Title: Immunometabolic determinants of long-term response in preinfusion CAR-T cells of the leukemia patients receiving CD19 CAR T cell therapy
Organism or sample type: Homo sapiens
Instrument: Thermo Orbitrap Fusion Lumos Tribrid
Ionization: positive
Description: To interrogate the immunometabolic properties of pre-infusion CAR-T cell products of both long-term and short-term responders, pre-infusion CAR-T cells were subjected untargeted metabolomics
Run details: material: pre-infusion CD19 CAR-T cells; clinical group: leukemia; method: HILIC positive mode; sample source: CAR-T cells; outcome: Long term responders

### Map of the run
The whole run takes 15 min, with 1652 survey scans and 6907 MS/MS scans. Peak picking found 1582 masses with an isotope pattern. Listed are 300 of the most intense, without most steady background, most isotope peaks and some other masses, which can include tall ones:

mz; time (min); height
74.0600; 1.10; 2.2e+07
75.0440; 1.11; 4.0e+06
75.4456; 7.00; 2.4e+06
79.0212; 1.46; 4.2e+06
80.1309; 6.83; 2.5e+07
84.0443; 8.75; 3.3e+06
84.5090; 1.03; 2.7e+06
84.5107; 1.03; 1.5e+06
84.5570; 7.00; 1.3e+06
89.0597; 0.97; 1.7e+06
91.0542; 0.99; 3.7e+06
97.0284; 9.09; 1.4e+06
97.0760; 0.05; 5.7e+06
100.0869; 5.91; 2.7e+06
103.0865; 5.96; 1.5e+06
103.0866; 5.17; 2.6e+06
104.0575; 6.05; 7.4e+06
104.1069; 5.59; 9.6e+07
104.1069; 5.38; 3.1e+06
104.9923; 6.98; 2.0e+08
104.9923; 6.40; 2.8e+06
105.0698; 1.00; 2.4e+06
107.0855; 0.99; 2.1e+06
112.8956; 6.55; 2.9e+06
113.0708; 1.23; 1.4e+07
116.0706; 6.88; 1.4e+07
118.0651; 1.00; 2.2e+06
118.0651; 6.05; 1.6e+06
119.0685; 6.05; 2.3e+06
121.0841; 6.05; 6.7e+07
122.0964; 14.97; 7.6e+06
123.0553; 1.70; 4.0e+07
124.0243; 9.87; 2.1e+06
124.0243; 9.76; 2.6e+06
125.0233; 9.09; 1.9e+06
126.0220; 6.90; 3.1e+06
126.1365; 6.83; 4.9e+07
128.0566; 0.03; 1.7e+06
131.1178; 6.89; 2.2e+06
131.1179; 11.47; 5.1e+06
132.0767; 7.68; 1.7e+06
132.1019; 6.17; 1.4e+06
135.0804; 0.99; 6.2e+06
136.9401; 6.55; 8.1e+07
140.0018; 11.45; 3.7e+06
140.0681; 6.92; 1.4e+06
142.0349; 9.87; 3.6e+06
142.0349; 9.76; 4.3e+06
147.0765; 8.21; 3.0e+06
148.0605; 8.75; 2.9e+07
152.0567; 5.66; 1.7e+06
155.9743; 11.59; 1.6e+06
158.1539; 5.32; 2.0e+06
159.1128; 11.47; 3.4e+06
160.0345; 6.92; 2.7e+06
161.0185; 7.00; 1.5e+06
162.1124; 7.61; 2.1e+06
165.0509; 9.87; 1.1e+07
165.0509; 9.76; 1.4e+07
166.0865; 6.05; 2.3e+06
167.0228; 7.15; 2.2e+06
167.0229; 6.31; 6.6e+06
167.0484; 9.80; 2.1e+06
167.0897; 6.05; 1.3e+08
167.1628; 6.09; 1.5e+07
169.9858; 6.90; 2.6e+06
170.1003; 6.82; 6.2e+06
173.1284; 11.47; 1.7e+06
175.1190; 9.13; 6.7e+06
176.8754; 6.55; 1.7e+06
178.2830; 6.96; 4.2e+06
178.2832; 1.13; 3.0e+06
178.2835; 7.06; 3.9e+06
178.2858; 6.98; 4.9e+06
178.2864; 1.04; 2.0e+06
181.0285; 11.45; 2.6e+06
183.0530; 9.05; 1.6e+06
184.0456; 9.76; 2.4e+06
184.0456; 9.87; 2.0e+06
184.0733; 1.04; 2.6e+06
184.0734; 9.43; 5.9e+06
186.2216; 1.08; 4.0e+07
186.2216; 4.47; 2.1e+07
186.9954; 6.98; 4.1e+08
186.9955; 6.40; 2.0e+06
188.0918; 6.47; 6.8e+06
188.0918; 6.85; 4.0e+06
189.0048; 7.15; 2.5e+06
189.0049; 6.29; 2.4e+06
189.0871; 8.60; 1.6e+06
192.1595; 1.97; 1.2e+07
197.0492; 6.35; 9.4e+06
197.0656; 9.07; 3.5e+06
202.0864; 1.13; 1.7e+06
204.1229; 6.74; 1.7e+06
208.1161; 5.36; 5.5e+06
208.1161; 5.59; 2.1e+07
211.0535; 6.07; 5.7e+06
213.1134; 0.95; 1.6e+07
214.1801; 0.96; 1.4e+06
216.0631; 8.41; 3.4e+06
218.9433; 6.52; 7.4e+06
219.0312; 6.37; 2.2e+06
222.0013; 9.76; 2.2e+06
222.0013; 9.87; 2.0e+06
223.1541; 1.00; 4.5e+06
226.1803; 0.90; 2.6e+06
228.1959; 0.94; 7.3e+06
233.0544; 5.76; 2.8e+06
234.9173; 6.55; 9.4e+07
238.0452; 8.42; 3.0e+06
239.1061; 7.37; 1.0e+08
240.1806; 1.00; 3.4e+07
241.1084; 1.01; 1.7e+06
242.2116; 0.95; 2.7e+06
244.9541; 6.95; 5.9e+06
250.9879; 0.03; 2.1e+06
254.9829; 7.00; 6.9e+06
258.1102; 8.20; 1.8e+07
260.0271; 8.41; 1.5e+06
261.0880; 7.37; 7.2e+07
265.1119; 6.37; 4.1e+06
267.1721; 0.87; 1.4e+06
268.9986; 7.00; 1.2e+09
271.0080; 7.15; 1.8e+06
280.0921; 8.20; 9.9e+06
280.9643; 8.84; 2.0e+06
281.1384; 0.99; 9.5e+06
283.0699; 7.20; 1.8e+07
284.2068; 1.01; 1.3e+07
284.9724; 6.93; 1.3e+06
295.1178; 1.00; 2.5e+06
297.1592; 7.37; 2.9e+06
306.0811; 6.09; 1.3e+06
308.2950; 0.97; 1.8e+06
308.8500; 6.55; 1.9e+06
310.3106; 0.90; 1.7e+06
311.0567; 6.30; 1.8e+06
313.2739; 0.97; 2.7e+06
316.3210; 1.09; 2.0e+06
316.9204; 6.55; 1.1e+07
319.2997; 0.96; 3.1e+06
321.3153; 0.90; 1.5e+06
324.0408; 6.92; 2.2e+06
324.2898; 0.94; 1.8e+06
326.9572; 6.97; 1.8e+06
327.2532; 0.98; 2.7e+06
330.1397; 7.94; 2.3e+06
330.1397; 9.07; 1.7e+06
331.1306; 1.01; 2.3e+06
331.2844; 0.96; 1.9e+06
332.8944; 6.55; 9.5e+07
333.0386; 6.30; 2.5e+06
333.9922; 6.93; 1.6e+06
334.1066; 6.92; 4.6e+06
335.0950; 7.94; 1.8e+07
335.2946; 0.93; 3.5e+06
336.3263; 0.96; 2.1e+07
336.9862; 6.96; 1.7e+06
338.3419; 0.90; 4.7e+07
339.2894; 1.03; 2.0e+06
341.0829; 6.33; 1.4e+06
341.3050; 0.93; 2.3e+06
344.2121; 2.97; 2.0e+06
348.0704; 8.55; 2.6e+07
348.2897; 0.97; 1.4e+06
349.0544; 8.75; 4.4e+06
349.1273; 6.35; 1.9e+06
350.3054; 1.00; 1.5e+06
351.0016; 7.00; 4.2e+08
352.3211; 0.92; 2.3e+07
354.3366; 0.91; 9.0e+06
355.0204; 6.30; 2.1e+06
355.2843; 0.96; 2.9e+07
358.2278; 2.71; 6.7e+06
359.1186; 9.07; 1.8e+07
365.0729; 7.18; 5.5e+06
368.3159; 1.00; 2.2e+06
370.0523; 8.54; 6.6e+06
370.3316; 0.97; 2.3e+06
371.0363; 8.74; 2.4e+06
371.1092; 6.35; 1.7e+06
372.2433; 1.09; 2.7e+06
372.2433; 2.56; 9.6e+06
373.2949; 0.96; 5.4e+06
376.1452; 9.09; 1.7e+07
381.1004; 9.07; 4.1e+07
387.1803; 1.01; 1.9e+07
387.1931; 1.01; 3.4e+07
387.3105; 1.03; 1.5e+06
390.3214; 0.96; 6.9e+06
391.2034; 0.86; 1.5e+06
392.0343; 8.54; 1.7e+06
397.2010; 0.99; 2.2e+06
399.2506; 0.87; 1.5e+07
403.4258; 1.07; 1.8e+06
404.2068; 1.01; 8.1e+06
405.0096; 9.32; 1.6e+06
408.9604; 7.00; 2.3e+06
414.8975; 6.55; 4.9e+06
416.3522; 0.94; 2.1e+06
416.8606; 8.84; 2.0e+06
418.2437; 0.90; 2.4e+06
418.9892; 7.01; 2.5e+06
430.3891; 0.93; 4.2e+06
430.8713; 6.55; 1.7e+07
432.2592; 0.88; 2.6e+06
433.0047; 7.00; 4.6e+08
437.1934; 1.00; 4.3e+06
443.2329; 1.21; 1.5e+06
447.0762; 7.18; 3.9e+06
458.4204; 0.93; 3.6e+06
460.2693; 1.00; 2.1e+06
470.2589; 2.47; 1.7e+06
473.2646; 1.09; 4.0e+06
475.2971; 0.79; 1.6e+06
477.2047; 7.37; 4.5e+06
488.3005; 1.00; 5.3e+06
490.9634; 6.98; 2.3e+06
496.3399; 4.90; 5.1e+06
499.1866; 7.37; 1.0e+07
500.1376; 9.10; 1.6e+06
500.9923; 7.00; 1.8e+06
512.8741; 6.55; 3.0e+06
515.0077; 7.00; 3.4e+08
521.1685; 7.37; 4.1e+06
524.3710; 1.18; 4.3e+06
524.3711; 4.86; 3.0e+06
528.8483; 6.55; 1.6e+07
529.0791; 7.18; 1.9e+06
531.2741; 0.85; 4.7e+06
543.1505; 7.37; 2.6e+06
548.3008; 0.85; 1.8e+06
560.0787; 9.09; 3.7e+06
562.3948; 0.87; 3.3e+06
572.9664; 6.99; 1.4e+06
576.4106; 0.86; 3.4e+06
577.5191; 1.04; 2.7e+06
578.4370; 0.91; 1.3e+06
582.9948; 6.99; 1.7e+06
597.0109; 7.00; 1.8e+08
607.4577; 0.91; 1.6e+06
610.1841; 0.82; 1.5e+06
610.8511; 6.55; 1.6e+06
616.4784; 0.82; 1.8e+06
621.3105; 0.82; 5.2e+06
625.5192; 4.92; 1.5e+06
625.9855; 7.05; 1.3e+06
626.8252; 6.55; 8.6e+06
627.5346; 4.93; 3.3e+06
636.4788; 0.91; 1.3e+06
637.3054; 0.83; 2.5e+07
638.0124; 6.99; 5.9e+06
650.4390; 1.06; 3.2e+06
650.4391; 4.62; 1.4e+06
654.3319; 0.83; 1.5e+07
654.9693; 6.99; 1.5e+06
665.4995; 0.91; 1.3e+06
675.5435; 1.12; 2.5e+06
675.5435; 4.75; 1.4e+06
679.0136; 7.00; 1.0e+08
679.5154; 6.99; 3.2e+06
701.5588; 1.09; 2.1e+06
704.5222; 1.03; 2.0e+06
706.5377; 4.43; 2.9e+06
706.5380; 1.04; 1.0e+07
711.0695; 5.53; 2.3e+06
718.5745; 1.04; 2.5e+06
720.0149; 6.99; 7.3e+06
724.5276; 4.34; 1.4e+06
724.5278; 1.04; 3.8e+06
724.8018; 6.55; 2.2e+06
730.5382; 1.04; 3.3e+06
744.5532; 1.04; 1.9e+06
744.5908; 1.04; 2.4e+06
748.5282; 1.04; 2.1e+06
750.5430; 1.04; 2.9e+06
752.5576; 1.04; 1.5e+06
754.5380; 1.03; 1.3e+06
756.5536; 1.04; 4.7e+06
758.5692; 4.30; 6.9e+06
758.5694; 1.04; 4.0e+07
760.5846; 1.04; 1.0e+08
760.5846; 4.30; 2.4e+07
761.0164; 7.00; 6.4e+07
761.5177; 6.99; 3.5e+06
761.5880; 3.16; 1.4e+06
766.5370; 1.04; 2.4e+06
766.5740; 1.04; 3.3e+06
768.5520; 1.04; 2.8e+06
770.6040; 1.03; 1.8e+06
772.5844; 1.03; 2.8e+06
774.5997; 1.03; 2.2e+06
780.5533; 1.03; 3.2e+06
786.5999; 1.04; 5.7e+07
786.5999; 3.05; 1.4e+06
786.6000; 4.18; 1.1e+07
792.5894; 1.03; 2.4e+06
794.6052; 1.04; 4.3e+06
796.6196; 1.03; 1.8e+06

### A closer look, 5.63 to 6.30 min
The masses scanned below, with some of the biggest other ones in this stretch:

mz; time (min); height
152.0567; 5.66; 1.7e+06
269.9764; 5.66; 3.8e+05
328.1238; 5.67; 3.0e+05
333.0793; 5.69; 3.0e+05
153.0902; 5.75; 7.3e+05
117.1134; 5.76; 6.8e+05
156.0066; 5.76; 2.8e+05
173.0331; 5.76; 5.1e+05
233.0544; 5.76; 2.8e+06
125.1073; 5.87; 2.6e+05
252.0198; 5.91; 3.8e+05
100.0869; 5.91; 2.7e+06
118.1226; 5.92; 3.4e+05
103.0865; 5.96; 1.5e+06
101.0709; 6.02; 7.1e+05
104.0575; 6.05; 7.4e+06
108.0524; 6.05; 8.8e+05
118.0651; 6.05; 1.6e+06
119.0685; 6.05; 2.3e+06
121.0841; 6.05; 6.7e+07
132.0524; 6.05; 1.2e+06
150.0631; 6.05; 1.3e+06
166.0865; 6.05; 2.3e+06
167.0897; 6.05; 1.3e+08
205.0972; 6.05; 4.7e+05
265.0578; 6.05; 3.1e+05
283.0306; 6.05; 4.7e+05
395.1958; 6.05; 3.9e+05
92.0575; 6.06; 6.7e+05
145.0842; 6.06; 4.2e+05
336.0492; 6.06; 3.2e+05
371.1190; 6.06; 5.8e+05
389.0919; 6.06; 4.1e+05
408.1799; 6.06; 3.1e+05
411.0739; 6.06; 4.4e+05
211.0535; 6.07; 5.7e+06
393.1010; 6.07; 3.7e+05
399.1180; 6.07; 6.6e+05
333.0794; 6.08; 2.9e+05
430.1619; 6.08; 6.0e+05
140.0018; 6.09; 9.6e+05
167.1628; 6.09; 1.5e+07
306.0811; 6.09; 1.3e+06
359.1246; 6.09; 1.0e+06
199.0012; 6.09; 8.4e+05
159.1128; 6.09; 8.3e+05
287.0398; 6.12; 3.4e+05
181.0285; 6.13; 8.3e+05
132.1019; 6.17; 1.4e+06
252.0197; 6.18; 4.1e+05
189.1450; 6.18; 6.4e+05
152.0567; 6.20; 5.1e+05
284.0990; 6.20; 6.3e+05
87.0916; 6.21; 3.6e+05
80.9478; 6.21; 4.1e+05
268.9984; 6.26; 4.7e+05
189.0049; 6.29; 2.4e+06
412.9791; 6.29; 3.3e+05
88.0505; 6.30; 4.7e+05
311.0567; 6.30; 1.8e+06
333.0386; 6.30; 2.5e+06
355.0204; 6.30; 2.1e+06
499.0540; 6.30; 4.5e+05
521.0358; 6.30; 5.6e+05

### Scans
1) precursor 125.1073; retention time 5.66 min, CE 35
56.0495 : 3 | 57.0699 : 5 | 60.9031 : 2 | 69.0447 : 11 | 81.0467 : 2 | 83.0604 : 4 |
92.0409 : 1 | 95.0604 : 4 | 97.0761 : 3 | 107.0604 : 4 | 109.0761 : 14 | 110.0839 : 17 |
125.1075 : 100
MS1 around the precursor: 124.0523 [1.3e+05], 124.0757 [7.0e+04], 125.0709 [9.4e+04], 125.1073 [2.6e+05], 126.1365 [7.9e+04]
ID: Composition C7H13N2+; not identified further. Estimated probability 1.00.
Annotated peaks:
125.1075 C7H13N2+ (precursor)
109.0761 C6H9N2+
97.0761 C5H9N2+
95.0604 C5H7N2+
83.0604 C4H7N2+
69.0447 C3H5N2+
57.0699 C4H9+
56.0495 C3H6N+

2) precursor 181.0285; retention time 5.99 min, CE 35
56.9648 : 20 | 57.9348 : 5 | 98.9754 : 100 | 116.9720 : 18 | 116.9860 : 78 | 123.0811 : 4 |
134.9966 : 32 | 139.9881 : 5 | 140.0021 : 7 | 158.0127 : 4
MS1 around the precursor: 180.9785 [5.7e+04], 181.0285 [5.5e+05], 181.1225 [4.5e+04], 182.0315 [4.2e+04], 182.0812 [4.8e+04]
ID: Likely inorganic or metal-containing ion. Estimated probability 0.80.

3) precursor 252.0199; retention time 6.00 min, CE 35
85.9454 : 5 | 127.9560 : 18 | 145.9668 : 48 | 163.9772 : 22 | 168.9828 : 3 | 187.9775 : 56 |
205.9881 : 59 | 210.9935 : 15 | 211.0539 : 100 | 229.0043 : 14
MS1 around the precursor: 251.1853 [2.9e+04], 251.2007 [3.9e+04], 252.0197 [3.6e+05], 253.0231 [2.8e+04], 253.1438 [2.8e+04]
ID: Likely inorganic or metal-containing ion. Estimated probability 0.80.

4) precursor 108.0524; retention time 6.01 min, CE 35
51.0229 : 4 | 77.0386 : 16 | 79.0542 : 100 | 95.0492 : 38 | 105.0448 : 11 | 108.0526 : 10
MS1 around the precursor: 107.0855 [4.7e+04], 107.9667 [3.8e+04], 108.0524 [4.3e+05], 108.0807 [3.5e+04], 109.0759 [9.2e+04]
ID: No confident match or formula.

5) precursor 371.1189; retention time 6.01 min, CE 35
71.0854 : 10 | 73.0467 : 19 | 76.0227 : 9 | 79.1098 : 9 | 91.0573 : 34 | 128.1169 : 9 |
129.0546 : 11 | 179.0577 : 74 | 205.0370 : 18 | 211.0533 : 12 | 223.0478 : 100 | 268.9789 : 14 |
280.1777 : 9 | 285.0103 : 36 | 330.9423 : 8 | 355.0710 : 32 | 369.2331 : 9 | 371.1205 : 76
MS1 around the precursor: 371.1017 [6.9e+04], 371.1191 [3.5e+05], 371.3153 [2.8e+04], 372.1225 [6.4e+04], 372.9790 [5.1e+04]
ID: Fragments with one fitting formula: 129.0546 C6H9O3+, 71.0854 C5H11+.

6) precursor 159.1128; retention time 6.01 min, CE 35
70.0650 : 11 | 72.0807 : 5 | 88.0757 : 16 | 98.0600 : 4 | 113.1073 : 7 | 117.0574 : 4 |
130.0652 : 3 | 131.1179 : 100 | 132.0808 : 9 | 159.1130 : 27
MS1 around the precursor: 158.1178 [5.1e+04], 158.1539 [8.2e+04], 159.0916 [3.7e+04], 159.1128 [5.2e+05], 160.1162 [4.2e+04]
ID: Likely 4-(2-hydroxyethyl)piperazine-1-carbaldehyde, O=CN1CCN(CCO)CC1 (C7H14N2O2, [M+H]+). Estimated probability 0.73. Class: Diazinanes.
Ranked candidates for C7H14N2O2 [M+H]+:
4-(2-hydroxyethyl)piperazine-1-carbaldehyde, O=CN1CCN(CCO)CC1: 73%
1-(2-hydroxyethyl)-3-methylpiperazin-2-one, CC1NCCN(CCO)C1=O: 3%
something else: 24%
Annotated peaks:
159.1130 C7H15N2O2+ (precursor)
131.1179 C6H15N2O+
113.1073 C6H13N2+
98.0600 C5H8NO+
88.0757 C4H10NO+
72.0807 C4H10N+
70.0650 C4H8N+

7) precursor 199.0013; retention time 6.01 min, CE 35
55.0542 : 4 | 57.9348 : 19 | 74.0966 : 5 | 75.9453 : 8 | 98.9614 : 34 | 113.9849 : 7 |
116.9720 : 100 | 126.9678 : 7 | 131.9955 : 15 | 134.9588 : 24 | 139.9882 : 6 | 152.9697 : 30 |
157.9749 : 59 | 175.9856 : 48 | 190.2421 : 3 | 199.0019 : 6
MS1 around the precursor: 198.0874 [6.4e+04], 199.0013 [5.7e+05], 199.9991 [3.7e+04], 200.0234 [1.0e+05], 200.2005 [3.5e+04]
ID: Likely inorganic or metal-containing ion. Estimated probability 0.80.

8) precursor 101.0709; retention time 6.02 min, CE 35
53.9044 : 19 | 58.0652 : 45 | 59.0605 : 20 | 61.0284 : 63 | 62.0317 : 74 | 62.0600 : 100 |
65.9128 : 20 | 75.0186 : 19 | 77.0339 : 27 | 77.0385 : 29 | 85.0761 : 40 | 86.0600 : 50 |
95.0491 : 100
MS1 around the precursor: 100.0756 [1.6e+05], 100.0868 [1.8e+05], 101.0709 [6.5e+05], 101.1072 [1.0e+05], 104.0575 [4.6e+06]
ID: Best ion formula, uncertain: C4H9N2O+. Some main peaks are unassigned, so the spectrum may be mixed.

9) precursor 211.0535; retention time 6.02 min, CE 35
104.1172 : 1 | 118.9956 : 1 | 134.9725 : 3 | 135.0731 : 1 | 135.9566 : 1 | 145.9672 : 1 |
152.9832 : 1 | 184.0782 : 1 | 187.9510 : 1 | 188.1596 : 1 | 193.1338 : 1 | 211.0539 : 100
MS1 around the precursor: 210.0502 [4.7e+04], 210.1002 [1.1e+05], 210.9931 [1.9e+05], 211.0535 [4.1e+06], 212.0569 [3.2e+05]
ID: Likely inorganic or metal-containing ion. A better scan would help confirm this. Estimated probability 0.78.

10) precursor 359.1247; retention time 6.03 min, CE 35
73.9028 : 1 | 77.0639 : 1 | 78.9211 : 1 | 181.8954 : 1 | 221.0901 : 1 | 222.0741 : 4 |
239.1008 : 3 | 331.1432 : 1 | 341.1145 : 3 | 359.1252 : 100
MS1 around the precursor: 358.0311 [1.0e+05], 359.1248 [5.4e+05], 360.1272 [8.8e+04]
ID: Best ion formula, uncertain: C13H24N2NaO6S+. This ion alone may not settle the call. Estimated probability 0.73.
Annotated peaks:
359.1252 C13H24N2NaO6S+ (precursor)
341.1145 C13H22N2NaO5S+
239.1008 C9H16N2NaO4+
222.0741 C9H13NNaO4+
221.0901 C9H14N2NaO3+

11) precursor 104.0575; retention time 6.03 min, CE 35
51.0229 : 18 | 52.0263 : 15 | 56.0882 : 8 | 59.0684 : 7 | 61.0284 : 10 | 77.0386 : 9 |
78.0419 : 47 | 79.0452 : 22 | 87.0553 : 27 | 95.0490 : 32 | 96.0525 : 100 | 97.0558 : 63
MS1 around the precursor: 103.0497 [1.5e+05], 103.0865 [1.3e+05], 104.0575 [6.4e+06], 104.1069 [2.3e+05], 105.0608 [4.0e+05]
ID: Fragments with one fitting formula: 87.0553 C3H7N2O+, 61.0284 C2H5O2+.

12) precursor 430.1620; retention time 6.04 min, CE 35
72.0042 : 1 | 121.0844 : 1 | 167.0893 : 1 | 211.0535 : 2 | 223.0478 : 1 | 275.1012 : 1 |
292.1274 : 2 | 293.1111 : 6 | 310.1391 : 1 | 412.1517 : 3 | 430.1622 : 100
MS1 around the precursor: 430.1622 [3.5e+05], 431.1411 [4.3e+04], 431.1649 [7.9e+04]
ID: Neutral losses: H2O to 412.1517. Candidate ion formulas, none certain: C16H29N3NaO7S+ 0.46.

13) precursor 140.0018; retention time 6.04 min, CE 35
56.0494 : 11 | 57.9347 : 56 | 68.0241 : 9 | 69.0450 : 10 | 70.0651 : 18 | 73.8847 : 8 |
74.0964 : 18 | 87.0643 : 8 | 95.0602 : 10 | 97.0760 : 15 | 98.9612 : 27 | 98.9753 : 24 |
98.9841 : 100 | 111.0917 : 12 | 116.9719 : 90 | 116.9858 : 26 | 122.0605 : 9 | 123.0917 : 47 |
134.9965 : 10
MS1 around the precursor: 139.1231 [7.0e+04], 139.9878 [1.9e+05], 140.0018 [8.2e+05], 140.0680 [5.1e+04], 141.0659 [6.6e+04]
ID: Likely inorganic or metal-containing ion. A better scan would help confirm this. Estimated probability 0.78.

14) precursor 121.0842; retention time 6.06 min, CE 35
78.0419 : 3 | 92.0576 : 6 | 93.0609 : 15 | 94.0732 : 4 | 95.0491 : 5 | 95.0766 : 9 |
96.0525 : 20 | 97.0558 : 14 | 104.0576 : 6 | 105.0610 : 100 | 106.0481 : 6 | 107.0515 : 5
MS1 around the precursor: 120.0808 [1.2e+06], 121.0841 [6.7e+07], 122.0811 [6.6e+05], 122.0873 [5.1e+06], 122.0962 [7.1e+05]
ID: Composition C8H10N+; not identified further. The selected precursor is its M+1 isotope peak.

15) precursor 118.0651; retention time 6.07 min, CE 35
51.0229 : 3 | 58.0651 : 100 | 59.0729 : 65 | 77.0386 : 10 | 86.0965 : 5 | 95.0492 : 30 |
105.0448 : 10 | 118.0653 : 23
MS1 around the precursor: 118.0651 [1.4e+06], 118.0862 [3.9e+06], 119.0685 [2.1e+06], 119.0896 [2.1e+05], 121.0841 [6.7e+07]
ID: Fragments with one fitting formula: 77.0386 C6H5+. The spectrum may be mixed.

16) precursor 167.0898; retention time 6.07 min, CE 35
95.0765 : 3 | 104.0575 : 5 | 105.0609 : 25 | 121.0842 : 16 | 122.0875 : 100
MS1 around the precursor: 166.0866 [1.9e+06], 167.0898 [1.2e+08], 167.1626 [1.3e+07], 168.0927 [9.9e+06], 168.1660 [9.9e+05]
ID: Composition C9H12NO2+; not identified further. The selected precursor is its M+1 isotope peak.

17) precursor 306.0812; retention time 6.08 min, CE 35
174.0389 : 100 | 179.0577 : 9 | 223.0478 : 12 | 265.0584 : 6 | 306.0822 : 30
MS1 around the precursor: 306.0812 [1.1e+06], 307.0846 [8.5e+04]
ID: Ion C10H13N5NaO5+, likely [M+Na]+ of C10H13N5O5; structure open. Estimated probability 0.93. Class: Purine nucleosides. This ion alone may not settle the call.
Annotated peaks:
306.0822 C10H13N5NaO5+ (precursor)
174.0389 C5H5N5NaO+

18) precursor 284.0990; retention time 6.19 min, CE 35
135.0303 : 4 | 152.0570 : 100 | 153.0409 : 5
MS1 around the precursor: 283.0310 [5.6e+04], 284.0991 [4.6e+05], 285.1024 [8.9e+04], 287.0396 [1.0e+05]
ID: Ion C10H14N5O5+, likely [M+H]+ of C10H13N5O5; structure open. Estimated probability 1.00. Class: Purine nucleosides.
Ranked candidates for C10H13N5O5 [M+H]+:
Guanosine, Nc1nc2c(ncn2C2OC(CO)C(O)C2O)c(=O)[nH]1: 35%
something else: 65%
Annotated peaks:
153.0409 C5H5N4O2+
152.0570 C5H6N5O+

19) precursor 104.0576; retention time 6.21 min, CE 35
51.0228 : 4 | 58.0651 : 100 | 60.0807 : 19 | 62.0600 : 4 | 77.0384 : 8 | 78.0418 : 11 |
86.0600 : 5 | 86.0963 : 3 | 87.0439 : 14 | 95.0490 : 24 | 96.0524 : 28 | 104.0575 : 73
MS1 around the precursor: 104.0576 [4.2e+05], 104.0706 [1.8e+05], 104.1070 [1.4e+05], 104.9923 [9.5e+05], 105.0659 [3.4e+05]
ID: Fragments with one fitting formula: 58.0651 C3H8N+.

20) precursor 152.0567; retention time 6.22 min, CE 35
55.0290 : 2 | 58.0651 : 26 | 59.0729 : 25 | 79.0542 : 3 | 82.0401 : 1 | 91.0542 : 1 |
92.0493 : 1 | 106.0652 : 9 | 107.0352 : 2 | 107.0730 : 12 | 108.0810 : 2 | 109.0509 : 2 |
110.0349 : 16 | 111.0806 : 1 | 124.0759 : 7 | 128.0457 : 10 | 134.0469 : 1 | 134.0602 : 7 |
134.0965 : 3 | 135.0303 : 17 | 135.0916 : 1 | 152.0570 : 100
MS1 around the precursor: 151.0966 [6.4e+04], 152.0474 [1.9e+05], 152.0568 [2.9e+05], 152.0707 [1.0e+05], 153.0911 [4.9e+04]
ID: Elutes with scan 18, which has this ion among its fragments, so it may be a piece broken off in the ion source. Going by this scan only: Neutral losses: NH3 to 135.0303. Fragments with one fitting formula: 135.0303 C5H3N4O+, 110.0349 C4H4N3O+, 109.0509 C4H5N4+, 107.0352 C4H3N4+, 106.0652 C7H8N+, 92.0493 C6H6N+, 82.0401 C3H4N3+, 79.0542 C6H7+, 58.0651 C3H8N+, 55.0290 C2H3N2+. The spectrum may be mixed.

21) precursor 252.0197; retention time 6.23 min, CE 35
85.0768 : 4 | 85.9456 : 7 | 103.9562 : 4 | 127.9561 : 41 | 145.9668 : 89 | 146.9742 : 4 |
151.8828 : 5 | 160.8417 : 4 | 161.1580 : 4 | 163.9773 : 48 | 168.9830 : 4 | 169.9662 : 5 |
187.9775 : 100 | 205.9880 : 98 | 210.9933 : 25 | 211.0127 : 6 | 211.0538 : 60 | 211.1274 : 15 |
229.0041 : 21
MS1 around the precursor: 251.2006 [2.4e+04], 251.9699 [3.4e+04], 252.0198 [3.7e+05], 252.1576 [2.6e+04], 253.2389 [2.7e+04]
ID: Likely inorganic or metal-containing ion. Estimated probability 0.80.

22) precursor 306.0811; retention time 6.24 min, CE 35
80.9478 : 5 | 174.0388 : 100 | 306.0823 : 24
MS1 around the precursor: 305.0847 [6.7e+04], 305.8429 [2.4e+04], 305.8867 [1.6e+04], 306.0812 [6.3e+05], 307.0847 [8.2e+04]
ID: Best ion formula, uncertain: C10H13N5NaO5+. Estimated probability 0.62.
Ranked candidates for C10H13N5O5 [M+Na]+:
Guanosine, Nc1nc2c(ncn2C2OC(CO)C(O)C2O)c(=O)[nH]1: 49%
something else: 51%
Annotated peaks:
306.0823 C10H13N5NaO5+ (precursor)
174.0388 C5H5N5NaO+

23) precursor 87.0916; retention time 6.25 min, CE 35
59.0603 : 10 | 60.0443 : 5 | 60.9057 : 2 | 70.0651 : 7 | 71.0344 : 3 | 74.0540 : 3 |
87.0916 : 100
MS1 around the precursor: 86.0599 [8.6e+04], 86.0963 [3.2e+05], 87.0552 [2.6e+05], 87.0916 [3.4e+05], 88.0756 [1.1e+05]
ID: Likely Piperazine, C1CNCCN1 (C4H10N2, [M+H]+). A better scan would help confirm this. Estimated probability 0.76. The spectrum may be mixed.
Ranked candidates for C4H10N2 [M+H]+:
Piperazine, C1CNCCN1: 76%
something else: 24%
Annotated peaks:
87.0916 C4H11N2+ (precursor)
70.0651 C4H8N+
59.0603 C2H7N2+

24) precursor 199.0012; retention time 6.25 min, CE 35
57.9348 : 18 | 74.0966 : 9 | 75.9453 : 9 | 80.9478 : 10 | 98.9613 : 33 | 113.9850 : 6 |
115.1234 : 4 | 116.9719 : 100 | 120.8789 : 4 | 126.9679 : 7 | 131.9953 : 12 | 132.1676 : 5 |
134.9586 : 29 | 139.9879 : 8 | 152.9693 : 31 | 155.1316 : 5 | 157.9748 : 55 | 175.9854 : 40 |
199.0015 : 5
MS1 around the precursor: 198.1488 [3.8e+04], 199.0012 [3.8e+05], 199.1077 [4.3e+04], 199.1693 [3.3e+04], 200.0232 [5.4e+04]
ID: Likely inorganic or metal-containing ion. Estimated probability 0.80.

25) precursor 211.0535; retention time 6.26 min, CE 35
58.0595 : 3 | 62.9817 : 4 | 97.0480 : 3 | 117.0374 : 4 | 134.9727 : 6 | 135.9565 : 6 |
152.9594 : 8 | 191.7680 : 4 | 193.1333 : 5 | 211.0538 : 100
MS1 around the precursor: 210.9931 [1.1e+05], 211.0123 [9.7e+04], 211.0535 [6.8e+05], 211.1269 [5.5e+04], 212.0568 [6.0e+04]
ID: Likely inorganic or metal-containing ion. A better scan would help confirm this. Estimated probability 0.78.

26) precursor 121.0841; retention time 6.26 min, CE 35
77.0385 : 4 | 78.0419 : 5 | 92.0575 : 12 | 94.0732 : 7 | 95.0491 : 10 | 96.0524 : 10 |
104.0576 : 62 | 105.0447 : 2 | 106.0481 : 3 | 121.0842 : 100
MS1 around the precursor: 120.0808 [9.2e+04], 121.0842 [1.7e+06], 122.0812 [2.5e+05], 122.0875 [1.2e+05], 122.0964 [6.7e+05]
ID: Composition C8H10N+; not identified further. The selected precursor is its M+1 isotope peak.

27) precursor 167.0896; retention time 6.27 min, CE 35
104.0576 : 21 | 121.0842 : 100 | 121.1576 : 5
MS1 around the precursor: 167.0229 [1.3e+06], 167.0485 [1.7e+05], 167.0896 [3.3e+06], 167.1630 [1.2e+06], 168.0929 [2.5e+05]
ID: Composition C9H12NO2+; not identified further. The selected precursor is its M+1 isotope peak.

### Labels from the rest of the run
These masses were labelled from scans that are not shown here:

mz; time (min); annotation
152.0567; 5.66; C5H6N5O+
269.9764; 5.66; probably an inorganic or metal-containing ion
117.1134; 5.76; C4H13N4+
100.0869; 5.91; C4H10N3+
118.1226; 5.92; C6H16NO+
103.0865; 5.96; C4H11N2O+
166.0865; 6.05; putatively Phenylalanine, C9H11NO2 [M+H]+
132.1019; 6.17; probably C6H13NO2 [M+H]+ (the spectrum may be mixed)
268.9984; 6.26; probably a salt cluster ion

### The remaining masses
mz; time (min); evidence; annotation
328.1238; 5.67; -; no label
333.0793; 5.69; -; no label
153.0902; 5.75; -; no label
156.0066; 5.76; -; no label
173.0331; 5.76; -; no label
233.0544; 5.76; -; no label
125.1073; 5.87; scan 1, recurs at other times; C7H13N2+ (perhaps background, or a peak's tail)
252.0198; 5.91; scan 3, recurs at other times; probably an inorganic or metal-containing ion (perhaps background, or a peak's tail)
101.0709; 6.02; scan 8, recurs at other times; tentatively C4H9N2O+ (the spectrum may be mixed) (perhaps background, or a peak's tail)
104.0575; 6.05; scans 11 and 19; no label
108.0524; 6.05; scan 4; no label
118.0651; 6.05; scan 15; no label
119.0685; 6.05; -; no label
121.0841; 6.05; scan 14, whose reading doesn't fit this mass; no label
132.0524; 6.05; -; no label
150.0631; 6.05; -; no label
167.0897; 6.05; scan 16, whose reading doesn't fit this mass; no label
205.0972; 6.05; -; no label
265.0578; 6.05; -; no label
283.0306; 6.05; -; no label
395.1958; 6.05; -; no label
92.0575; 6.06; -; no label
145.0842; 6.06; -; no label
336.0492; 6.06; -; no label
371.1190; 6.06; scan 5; no label
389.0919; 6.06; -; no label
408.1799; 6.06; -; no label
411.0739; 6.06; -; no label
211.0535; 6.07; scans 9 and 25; probably an inorganic or metal-containing ion
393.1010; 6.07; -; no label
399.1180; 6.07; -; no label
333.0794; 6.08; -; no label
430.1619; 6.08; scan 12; no label
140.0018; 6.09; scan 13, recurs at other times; probably an inorganic or metal-containing ion (perhaps background, or a peak's tail)
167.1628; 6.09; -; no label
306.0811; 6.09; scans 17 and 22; probably C10H13N5O5 [M+Na]+
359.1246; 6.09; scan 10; tentatively C13H24N2NaO6S+
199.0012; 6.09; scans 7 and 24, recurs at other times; probably an inorganic or metal-containing ion (perhaps background, or a peak's tail)
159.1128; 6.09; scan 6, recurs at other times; likely 4-(2-hydroxyethyl)piperazine-1-carbaldehyde, C7H14N2O2 [M+H]+, usually a lab contaminant (perhaps background, or a peak's tail)
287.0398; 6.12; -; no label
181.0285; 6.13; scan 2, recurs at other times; probably an inorganic or metal-containing ion (perhaps background, or a peak's tail)
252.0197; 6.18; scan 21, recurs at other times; probably an inorganic or metal-containing ion (perhaps background, or a peak's tail)
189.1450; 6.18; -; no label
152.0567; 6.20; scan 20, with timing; probably an in-source fragment of the molecule that gives 284.0990 (C10H13N5O5)
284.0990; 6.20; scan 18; probably C10H13N5O5 [M+H]+
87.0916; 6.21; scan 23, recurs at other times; likely Piperazine, C4H10N2 [M+H]+ (the spectrum may be mixed) (perhaps background, or a peak's tail)
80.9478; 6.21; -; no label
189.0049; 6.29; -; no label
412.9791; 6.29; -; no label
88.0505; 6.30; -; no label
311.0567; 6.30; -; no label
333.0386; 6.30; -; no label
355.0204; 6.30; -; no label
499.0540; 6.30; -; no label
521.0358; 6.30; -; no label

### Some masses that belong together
- At 6.20 min, 2 masses probably come from one molecule, C10H13N5O5: 284.0990 [M+H]+ and 152.0567 fragment.